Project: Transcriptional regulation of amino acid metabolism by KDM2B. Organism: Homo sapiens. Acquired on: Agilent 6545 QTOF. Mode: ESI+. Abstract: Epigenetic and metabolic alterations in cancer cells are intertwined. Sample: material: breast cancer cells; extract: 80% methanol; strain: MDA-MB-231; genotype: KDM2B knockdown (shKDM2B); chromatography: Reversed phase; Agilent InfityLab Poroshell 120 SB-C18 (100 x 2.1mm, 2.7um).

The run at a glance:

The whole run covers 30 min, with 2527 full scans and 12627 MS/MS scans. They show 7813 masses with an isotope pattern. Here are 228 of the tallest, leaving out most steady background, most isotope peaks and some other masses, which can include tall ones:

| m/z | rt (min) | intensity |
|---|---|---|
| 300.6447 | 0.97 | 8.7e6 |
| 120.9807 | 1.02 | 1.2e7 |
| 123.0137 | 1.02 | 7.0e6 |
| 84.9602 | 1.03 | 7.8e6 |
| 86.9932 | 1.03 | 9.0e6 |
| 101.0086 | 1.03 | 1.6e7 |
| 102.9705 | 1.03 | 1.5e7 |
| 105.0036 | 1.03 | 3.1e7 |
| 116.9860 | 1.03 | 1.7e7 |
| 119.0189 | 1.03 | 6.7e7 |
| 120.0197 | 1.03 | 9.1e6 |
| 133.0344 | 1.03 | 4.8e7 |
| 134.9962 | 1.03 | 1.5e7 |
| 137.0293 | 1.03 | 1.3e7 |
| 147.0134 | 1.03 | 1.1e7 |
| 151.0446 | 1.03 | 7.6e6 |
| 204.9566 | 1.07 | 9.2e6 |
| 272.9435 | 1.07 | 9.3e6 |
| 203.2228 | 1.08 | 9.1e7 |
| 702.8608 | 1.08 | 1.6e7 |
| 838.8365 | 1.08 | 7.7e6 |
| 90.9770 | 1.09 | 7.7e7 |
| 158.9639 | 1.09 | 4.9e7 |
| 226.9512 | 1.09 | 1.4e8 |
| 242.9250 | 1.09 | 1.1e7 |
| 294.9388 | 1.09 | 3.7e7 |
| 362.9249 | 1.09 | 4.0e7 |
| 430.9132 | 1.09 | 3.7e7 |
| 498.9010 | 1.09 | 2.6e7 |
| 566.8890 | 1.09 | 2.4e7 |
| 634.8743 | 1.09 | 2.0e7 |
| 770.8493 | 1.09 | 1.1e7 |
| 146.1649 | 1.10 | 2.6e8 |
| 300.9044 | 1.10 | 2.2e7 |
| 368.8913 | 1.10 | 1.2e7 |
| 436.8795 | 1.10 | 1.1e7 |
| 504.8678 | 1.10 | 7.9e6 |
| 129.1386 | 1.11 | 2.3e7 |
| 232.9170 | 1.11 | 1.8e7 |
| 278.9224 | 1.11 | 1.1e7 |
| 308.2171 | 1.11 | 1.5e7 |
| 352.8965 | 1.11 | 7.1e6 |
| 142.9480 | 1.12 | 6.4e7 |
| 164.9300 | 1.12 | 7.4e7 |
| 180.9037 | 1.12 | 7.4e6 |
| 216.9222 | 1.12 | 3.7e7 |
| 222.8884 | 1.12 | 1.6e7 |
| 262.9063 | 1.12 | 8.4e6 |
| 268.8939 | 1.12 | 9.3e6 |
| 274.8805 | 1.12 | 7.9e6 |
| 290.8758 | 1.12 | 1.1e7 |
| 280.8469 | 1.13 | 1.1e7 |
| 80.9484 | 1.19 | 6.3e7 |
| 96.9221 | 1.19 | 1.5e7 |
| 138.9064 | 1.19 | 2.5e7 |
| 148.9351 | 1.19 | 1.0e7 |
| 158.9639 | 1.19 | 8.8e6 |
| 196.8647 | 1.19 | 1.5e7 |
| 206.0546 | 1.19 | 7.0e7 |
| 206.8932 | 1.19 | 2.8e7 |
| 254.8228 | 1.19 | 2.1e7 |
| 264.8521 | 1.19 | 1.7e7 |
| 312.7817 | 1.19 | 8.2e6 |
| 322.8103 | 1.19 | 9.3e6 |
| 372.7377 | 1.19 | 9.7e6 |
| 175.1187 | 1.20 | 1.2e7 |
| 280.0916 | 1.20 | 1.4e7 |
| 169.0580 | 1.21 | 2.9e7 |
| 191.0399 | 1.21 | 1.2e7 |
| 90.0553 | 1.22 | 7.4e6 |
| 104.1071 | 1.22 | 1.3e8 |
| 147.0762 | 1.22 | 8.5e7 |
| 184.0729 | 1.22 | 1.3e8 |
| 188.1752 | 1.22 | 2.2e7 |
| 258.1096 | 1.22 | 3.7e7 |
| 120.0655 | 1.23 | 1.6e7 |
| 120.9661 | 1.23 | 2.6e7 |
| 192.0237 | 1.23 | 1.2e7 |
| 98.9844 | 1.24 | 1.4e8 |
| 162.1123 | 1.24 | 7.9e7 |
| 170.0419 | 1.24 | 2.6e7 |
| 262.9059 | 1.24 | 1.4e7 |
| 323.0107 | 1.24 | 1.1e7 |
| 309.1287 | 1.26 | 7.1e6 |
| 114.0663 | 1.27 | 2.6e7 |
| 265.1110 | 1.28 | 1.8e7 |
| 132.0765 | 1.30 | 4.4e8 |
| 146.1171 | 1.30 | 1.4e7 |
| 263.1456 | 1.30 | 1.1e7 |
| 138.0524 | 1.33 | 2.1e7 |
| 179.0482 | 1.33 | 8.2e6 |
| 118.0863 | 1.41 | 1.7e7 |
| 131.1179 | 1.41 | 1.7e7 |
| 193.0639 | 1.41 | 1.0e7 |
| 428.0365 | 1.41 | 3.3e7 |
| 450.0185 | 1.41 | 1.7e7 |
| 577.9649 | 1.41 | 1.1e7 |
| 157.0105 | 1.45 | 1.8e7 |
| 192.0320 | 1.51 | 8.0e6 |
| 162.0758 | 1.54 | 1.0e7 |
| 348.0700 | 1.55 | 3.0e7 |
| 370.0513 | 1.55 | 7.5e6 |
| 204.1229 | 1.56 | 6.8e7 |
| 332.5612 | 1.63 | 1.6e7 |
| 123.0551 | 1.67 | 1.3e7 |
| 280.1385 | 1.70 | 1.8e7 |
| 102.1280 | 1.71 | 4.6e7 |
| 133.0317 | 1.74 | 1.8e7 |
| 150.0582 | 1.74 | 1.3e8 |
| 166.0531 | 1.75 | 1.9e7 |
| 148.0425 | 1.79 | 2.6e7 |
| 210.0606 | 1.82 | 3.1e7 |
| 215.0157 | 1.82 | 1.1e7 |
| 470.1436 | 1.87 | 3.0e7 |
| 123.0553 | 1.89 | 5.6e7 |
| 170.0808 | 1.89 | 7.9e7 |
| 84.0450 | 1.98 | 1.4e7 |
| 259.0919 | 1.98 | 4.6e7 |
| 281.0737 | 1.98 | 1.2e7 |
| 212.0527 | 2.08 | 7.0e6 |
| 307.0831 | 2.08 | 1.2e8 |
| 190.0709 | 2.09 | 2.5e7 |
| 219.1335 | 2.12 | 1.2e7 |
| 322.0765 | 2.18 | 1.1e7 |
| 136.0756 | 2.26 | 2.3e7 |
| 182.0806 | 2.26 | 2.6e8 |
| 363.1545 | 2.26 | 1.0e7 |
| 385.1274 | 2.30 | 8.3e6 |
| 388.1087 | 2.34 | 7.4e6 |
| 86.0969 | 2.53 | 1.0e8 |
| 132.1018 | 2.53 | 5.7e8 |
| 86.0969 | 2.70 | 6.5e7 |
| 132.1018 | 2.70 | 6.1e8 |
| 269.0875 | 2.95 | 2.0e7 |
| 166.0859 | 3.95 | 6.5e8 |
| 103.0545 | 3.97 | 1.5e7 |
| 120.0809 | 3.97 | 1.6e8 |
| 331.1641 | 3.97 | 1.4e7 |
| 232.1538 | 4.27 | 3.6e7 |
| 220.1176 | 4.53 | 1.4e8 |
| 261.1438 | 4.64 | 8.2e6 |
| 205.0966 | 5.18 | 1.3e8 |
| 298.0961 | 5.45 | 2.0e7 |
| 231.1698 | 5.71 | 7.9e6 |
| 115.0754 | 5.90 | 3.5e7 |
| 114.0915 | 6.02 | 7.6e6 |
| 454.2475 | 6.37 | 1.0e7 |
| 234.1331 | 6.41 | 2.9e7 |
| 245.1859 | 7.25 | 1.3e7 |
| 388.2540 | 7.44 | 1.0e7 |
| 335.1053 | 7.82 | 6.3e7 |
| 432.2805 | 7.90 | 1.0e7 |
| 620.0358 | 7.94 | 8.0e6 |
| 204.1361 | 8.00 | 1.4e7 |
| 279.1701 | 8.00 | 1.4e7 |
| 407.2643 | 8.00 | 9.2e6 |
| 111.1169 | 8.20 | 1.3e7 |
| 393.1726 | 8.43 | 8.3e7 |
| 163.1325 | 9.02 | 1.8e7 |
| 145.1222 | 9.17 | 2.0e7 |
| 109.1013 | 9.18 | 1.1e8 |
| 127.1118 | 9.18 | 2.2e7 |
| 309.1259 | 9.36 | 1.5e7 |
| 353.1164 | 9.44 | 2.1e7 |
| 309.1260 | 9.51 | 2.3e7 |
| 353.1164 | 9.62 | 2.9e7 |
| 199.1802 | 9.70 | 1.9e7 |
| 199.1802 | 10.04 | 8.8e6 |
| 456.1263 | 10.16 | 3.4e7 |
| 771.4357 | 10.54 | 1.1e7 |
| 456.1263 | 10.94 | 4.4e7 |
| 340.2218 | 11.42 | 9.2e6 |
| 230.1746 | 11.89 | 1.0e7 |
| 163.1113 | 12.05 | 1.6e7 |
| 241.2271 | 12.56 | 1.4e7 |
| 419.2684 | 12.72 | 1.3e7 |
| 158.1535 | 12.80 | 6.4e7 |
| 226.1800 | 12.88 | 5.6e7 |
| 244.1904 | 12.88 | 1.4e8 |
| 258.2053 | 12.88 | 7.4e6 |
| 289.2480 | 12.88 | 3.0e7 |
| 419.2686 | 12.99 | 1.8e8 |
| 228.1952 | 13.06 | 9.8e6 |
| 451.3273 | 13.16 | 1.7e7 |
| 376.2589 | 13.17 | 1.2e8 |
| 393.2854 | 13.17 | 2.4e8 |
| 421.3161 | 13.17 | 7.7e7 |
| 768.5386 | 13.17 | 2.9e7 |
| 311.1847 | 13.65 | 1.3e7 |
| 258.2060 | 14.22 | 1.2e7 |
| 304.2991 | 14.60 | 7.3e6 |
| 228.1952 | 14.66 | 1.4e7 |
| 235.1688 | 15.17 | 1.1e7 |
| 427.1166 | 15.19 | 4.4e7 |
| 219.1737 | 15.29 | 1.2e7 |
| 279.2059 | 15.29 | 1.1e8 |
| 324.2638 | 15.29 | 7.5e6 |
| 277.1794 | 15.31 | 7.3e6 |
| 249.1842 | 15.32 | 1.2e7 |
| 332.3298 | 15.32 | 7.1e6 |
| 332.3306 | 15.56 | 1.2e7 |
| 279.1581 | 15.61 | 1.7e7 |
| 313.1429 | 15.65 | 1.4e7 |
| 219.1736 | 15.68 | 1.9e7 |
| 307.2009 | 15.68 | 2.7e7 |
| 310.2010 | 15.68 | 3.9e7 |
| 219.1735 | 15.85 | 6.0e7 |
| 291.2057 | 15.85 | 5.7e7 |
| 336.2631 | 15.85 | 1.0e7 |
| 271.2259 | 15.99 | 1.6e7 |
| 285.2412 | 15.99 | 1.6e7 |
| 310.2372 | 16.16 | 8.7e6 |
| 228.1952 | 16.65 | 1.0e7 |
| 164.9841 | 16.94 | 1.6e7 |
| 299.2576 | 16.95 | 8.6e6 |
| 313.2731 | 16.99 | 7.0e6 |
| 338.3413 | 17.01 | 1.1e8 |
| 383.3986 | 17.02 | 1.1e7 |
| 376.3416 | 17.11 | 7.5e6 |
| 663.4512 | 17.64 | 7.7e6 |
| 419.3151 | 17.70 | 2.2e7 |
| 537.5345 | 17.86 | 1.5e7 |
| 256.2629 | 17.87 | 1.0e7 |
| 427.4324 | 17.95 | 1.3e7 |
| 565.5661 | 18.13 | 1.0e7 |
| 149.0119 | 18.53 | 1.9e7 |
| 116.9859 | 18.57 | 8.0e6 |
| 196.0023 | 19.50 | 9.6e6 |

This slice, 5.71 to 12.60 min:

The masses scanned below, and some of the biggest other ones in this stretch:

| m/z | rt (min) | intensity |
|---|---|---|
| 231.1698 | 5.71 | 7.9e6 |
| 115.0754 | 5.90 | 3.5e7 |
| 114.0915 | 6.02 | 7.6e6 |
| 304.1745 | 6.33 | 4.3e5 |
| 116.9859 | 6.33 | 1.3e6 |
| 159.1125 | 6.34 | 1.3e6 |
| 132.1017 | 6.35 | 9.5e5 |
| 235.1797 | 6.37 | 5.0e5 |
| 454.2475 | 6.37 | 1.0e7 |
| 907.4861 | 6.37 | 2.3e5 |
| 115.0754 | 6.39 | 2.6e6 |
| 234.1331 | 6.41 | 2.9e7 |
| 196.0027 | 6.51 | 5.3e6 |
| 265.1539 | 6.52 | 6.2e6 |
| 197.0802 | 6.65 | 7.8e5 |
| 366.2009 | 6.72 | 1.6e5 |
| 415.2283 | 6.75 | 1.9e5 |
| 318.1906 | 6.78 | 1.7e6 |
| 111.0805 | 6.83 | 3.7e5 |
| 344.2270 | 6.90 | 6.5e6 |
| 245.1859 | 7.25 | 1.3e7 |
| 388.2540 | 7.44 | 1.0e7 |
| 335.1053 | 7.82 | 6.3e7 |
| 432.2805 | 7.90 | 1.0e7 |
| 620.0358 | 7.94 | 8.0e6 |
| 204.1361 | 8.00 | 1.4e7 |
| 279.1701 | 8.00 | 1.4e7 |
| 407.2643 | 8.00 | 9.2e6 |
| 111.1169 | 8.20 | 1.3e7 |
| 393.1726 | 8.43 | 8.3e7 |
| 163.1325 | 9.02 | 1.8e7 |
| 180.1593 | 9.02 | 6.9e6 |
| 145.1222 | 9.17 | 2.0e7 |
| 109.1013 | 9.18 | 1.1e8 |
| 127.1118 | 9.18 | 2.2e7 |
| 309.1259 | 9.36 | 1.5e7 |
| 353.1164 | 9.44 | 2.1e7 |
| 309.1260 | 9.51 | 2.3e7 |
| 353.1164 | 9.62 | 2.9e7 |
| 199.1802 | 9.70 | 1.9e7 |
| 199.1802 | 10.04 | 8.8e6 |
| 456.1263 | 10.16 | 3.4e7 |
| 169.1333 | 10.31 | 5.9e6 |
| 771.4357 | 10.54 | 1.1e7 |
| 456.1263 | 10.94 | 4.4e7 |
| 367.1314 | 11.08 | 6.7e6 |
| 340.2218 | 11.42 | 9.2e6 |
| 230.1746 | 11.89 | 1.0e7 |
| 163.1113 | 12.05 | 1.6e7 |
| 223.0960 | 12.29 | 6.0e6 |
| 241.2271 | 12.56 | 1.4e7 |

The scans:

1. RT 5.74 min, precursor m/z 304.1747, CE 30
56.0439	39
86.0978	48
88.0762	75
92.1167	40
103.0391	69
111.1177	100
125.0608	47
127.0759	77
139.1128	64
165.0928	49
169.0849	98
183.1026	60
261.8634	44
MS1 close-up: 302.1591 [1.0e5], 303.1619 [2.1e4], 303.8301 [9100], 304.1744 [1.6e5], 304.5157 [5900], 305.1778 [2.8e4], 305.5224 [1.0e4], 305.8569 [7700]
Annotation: Ion formula probably C14H26NO6+.
Ranked candidates for C14H22O6 [M+NH4]+: Botcinin H, CC(=O)OC1C(C)C(=O)OC2C(C)C(O)C(C)OC12C: 11% | something else: 89%
Assigned peaks: m/z 183.1026 C10H15O3+ | m/z 139.1128 C9H15O+ | m/z 127.0759 C7H11O2+ | m/z 125.0608 C7H9O2+ | m/z 111.1177 C8H15+ | m/z 103.0391 C4H7O3+ | m/z 88.0762 C4H10NO+

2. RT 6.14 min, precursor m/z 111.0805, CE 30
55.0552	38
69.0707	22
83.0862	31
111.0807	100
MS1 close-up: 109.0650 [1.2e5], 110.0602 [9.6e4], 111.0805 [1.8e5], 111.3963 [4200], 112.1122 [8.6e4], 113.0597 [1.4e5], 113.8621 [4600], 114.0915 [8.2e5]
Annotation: Ion C7H11O+, likely [M+H]+ of C7H10O; structure open.
Assigned peaks: m/z 111.0807 precursor | m/z 83.0862 C6H11+ (loss of CO) | m/z 69.0707 C5H9+ (loss of C2H2O) | m/z 55.0552 C4H7+ (loss of C3H4O)

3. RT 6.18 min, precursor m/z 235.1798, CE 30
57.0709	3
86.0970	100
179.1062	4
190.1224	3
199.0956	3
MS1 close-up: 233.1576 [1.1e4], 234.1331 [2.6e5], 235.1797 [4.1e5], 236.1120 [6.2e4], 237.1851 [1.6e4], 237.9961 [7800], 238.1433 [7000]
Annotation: Ion C14H23N2O+, likely [M+H]+ of C14H22N2O; structure open. A better scan would help confirm this.
Assigned peaks: m/z 86.0970 C5H12N+

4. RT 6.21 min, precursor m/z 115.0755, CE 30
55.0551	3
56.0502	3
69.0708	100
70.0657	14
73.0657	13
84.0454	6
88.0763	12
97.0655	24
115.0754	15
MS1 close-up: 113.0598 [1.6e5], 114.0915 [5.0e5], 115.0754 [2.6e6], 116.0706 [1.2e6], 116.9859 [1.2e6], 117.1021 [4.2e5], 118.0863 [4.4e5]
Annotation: Precursor loses H2O to 97.0655, C2H2O to 73.0657, CH2O2 to 69.0708. Low-mass fragments fit 97.0655 C6H9O+, 73.0657 C4H9O+, 70.0657 C4H8N+, 69.0708 C5H9+. No formula scored well. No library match.

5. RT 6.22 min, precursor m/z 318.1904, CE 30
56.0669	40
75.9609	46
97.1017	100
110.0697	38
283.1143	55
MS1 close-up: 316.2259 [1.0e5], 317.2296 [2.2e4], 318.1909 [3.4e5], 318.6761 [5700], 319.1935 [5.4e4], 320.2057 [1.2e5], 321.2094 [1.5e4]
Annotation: Ion formula probably C15H28NO6+. A better scan would help confirm this. Much of the strong signal is not assigned to this ion.

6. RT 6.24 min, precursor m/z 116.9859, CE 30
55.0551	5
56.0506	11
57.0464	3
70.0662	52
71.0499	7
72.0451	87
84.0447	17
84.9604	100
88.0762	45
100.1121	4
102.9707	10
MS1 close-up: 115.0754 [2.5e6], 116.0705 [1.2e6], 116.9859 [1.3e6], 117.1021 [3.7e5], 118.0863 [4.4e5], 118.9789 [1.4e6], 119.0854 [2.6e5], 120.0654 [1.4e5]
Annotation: Precursor loses CH4O to 84.9604. No formula scored well. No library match.

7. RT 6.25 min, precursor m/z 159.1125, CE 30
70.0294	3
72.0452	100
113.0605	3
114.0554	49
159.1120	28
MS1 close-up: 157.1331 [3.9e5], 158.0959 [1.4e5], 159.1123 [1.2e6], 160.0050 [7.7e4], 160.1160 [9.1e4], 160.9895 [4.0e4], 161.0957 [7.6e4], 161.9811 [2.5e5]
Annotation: Tentatively N,N-dimethylmorpholine-4-carboxamide, CN(C)C(=O)N1CCOCC1 or a related isomer (C7H14N2O2, [M+H]+).
Ranked candidates for C7H14N2O2 [M+H]+: N,N-dimethylmorpholine-4-carboxamide, CN(C)C(=O)N1CCOCC1: 40% | something else: 60%
Assigned peaks: m/z 159.1120 precursor | m/z 114.0554 C5H8NO2+ (loss of C2H7N) | m/z 72.0452 C3H6NO+ (loss of C4H9NO)

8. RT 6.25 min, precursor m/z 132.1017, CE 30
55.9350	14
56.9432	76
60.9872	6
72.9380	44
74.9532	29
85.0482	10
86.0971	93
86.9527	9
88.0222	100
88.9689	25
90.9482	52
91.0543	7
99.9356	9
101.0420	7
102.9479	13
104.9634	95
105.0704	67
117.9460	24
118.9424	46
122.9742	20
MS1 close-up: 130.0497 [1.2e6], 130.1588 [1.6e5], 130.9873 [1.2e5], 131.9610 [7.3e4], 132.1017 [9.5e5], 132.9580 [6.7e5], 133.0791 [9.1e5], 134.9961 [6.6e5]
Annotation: The ion is C6H14NO2+. Much of the strong signal is not assigned to this ion.

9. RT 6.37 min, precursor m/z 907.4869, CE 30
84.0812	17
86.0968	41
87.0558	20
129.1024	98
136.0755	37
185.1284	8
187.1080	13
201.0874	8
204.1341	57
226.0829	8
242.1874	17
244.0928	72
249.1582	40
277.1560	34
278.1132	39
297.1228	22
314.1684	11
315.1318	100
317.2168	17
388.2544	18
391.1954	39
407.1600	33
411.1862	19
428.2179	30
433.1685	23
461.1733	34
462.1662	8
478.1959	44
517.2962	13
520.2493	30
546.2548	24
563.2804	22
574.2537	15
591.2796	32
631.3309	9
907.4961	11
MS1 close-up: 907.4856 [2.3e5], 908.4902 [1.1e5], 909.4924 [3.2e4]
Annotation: Low-mass fragments fit 129.1024 C6H13N2O+, 87.0558 C3H7N2O+, 86.0968 C5H12N+, 84.0812 C5H10N+. Commonly read as 86.0968 (leucine or isoleucine immonium), 84.0812 (lysine or pipecolate immonium), though other structures fit. No formula scored well. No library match.

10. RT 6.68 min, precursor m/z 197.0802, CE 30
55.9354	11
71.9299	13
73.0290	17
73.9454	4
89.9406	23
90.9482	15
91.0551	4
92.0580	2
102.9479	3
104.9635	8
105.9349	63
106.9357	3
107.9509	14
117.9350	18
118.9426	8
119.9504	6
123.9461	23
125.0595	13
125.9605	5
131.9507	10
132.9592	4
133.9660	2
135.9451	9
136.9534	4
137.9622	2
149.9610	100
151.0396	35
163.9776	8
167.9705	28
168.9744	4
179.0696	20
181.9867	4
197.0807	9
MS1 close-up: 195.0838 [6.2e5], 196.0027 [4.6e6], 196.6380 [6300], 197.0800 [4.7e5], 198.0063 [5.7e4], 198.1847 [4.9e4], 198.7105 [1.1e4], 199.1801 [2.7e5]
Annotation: Ion C10H13O4+, likely [M+H]+ of C10H12O4; structure open. Much of the strong signal is not assigned to this ion.

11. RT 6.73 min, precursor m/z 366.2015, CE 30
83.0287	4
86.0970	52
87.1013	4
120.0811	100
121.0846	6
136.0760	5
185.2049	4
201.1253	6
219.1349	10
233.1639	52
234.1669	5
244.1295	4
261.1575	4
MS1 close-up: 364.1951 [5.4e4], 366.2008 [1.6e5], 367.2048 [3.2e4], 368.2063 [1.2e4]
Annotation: Tentatively Phe-Leu-Ser, CC(C)CC(NC(=O)C(N)Cc1ccccc1)C(=O)NC(CO)C(=O)O or a related isomer (C18H27N3O5, [M+H]+). Likely class: Polypeptides.
Ranked candidates for C18H27N3O5 [M+H]+: Phe-Ile-Ser, CCC(C)C(NC(=O)C(N)Cc1ccccc1)C(=O)NC(CO)C(=O)O: 17% | Phe-Leu-Ser, CC(C)CC(NC(=O)C(N)Cc1ccccc1)C(=O)NC(CO)C(=O)O: 17% | Leu-Phe-Ser, CC(C)CC(N)C(=O)NC(Cc1ccccc1)C(=O)NC(CO)C(=O)O: 3% | something else: 63%
Assigned peaks: m/z 219.1349 C9H19N2O4+ | m/z 136.0760 C8H10NO+ | m/z 120.0811 C8H10N+ | m/z 86.0970 C5H12N+

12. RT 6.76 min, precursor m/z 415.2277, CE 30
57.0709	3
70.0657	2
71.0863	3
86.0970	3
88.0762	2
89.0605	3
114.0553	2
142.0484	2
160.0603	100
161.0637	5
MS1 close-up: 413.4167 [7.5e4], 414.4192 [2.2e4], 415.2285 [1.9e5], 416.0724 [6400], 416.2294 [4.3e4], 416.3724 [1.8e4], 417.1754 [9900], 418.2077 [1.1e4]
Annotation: Ion formula probably C16H35N2O10+.
Ranked candidates for C16H31NO10 [M+NH4]+: O=C(O)COCC(=O)NCCOCCOCCOCCOCCOCCO: 16% | CC(NC(=O)OCCOCCOCCOCCOCCOCCO)C(=O)O (in silico): 7% | O=C(O)C(=O)N(CCO)CCOCCOCCOCCOCCOCCO (in silico): 4% | something else: 73%
Assigned peaks: m/z 160.0603 C6H10NO4+

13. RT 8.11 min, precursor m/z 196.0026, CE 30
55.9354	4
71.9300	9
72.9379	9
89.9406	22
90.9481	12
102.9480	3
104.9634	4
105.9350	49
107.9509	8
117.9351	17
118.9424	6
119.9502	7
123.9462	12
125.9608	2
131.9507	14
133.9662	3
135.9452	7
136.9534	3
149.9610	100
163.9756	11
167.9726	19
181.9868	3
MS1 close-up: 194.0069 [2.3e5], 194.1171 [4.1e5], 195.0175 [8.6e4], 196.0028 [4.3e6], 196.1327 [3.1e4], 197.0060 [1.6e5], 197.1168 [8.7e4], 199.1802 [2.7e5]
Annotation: Likely inorganic or metal-containing ion.

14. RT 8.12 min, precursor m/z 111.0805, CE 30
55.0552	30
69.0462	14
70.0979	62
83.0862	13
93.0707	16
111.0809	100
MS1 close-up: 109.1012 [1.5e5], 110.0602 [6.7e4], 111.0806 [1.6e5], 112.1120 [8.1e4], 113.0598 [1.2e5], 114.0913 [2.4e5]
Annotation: Ion formula probably C7H11O+.

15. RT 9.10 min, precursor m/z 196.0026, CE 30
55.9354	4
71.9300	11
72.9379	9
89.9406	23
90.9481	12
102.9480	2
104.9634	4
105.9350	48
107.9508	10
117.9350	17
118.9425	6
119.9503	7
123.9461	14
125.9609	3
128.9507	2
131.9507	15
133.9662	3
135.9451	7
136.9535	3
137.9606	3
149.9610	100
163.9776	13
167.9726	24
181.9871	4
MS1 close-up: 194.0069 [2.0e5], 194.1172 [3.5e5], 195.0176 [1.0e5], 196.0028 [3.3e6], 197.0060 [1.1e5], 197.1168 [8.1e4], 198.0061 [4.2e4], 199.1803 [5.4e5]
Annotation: Likely inorganic or metal-containing ion.

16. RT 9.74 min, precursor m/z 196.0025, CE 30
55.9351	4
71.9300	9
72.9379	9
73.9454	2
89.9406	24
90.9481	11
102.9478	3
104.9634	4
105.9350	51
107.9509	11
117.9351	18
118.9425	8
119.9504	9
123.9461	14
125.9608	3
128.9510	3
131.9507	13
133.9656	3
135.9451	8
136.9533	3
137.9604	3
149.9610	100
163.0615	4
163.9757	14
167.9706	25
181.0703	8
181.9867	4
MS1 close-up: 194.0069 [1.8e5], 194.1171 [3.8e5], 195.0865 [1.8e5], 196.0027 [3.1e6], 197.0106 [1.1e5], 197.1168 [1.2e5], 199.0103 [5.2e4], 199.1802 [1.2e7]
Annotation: Likely inorganic or metal-containing ion.

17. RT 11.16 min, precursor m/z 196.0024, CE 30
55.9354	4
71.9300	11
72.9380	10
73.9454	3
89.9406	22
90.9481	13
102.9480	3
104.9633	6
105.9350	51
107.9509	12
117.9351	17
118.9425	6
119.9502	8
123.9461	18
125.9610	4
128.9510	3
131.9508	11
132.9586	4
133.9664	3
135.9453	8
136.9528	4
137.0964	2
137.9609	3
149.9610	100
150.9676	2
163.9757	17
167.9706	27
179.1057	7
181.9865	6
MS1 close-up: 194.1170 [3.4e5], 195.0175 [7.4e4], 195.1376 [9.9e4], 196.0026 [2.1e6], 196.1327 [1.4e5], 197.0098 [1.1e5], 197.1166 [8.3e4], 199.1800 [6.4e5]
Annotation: Likely inorganic or metal-containing ion.

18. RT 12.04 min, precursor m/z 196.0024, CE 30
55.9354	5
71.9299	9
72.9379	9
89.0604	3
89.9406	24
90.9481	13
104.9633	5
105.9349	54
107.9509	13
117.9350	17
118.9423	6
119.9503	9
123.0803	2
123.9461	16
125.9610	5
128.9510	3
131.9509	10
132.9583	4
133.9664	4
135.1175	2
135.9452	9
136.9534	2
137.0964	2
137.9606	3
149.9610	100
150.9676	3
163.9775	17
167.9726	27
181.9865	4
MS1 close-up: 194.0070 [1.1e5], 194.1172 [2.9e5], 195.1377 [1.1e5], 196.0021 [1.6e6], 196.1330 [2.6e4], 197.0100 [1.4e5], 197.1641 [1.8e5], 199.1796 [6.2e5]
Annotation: Likely inorganic or metal-containing ion.

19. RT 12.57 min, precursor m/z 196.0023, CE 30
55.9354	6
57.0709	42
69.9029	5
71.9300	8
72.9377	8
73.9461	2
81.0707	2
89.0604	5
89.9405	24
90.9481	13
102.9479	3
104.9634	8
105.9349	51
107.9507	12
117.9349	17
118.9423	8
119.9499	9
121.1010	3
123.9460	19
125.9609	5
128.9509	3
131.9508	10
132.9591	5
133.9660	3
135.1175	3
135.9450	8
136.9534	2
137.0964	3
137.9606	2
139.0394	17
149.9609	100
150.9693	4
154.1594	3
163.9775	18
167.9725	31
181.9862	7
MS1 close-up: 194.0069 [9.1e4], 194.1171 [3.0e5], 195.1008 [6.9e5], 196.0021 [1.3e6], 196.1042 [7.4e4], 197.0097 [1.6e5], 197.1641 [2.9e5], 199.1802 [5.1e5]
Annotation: Likely inorganic or metal-containing ion.

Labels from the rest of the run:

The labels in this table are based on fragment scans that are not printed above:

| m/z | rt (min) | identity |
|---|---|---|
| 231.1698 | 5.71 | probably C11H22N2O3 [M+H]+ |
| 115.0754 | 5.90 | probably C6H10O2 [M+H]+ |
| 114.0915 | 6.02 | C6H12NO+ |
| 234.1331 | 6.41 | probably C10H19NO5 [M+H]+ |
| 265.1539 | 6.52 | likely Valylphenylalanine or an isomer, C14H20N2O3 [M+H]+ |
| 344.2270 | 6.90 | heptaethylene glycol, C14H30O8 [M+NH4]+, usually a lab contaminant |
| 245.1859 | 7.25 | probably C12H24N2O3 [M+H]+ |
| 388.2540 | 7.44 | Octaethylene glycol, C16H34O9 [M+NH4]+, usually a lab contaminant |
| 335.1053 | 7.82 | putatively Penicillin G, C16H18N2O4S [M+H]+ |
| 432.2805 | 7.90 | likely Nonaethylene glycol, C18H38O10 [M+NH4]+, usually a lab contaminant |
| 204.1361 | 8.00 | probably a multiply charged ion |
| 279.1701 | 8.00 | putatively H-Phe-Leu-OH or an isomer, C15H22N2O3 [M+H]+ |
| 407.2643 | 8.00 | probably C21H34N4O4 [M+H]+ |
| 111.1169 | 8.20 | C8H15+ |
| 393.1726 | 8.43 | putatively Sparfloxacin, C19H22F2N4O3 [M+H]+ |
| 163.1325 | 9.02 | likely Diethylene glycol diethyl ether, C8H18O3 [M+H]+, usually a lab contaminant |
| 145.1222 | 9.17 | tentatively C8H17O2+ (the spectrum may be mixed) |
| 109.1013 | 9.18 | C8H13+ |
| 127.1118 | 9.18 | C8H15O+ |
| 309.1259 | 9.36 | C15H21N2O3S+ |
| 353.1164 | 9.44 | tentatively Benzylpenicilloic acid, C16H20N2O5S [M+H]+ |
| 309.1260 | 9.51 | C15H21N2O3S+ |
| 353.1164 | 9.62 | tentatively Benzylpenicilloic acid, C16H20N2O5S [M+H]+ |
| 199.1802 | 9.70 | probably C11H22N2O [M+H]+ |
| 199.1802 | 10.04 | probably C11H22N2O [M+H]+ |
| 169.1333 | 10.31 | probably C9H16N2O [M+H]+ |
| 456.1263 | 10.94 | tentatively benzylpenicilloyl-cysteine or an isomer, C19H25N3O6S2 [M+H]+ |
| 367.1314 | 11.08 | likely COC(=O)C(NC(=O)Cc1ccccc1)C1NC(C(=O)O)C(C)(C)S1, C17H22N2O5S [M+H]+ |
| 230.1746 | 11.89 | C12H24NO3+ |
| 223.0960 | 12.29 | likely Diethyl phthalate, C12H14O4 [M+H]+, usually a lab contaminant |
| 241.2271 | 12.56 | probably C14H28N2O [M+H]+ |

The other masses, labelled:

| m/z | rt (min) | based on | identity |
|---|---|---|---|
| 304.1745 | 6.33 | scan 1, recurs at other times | tentatively C14H26NO6+ (perhaps background, or a peak's tail) |
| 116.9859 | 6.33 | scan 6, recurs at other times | unknown (perhaps background, or a peak's tail) |
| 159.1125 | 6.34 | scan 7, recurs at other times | tentatively N,N-dimethylmorpholine-4-carboxamide or an isomer, C7H14N2O2 [M+H]+ (perhaps background, or a peak's tail) |
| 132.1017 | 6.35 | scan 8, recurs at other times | probably C6H14NO2+ (the spectrum may be mixed) (perhaps background, or a peak's tail) |
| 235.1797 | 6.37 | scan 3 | probably C14H22N2O [M+H]+ |
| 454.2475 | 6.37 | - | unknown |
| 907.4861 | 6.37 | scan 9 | unknown |
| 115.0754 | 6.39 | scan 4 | unknown |
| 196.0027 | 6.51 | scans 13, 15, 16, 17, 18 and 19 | probably an inorganic or metal-containing ion |
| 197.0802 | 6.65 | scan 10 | probably C10H12O4 [M+H]+ (the spectrum may be mixed) |
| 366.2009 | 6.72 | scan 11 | tentatively Phe-Leu-Ser or an isomer, C18H27N3O5 [M+H]+ |
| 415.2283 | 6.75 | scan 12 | tentatively C16H35N2O10+ |
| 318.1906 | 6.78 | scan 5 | tentatively C15H28NO6+ (the spectrum may be mixed) |
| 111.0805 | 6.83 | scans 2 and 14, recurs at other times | probably C7H10O [M+H]+ (perhaps background, or a peak's tail) |
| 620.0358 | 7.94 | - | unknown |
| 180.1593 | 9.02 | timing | probably [M+NH4]+ of the molecule that gives 163.1325 (likely Diethylene glycol diethyl ether), usually a lab contaminant |
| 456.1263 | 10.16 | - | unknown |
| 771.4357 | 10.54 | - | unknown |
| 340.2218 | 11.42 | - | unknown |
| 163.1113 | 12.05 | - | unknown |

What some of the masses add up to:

- At 9.02 min, 2 masses probably come from one molecule, likely Diethylene glycol diethyl ether (C8H18O3), usually a lab contaminant: 163.1325 [M+H]+ and 180.1593 [M+NH4]+.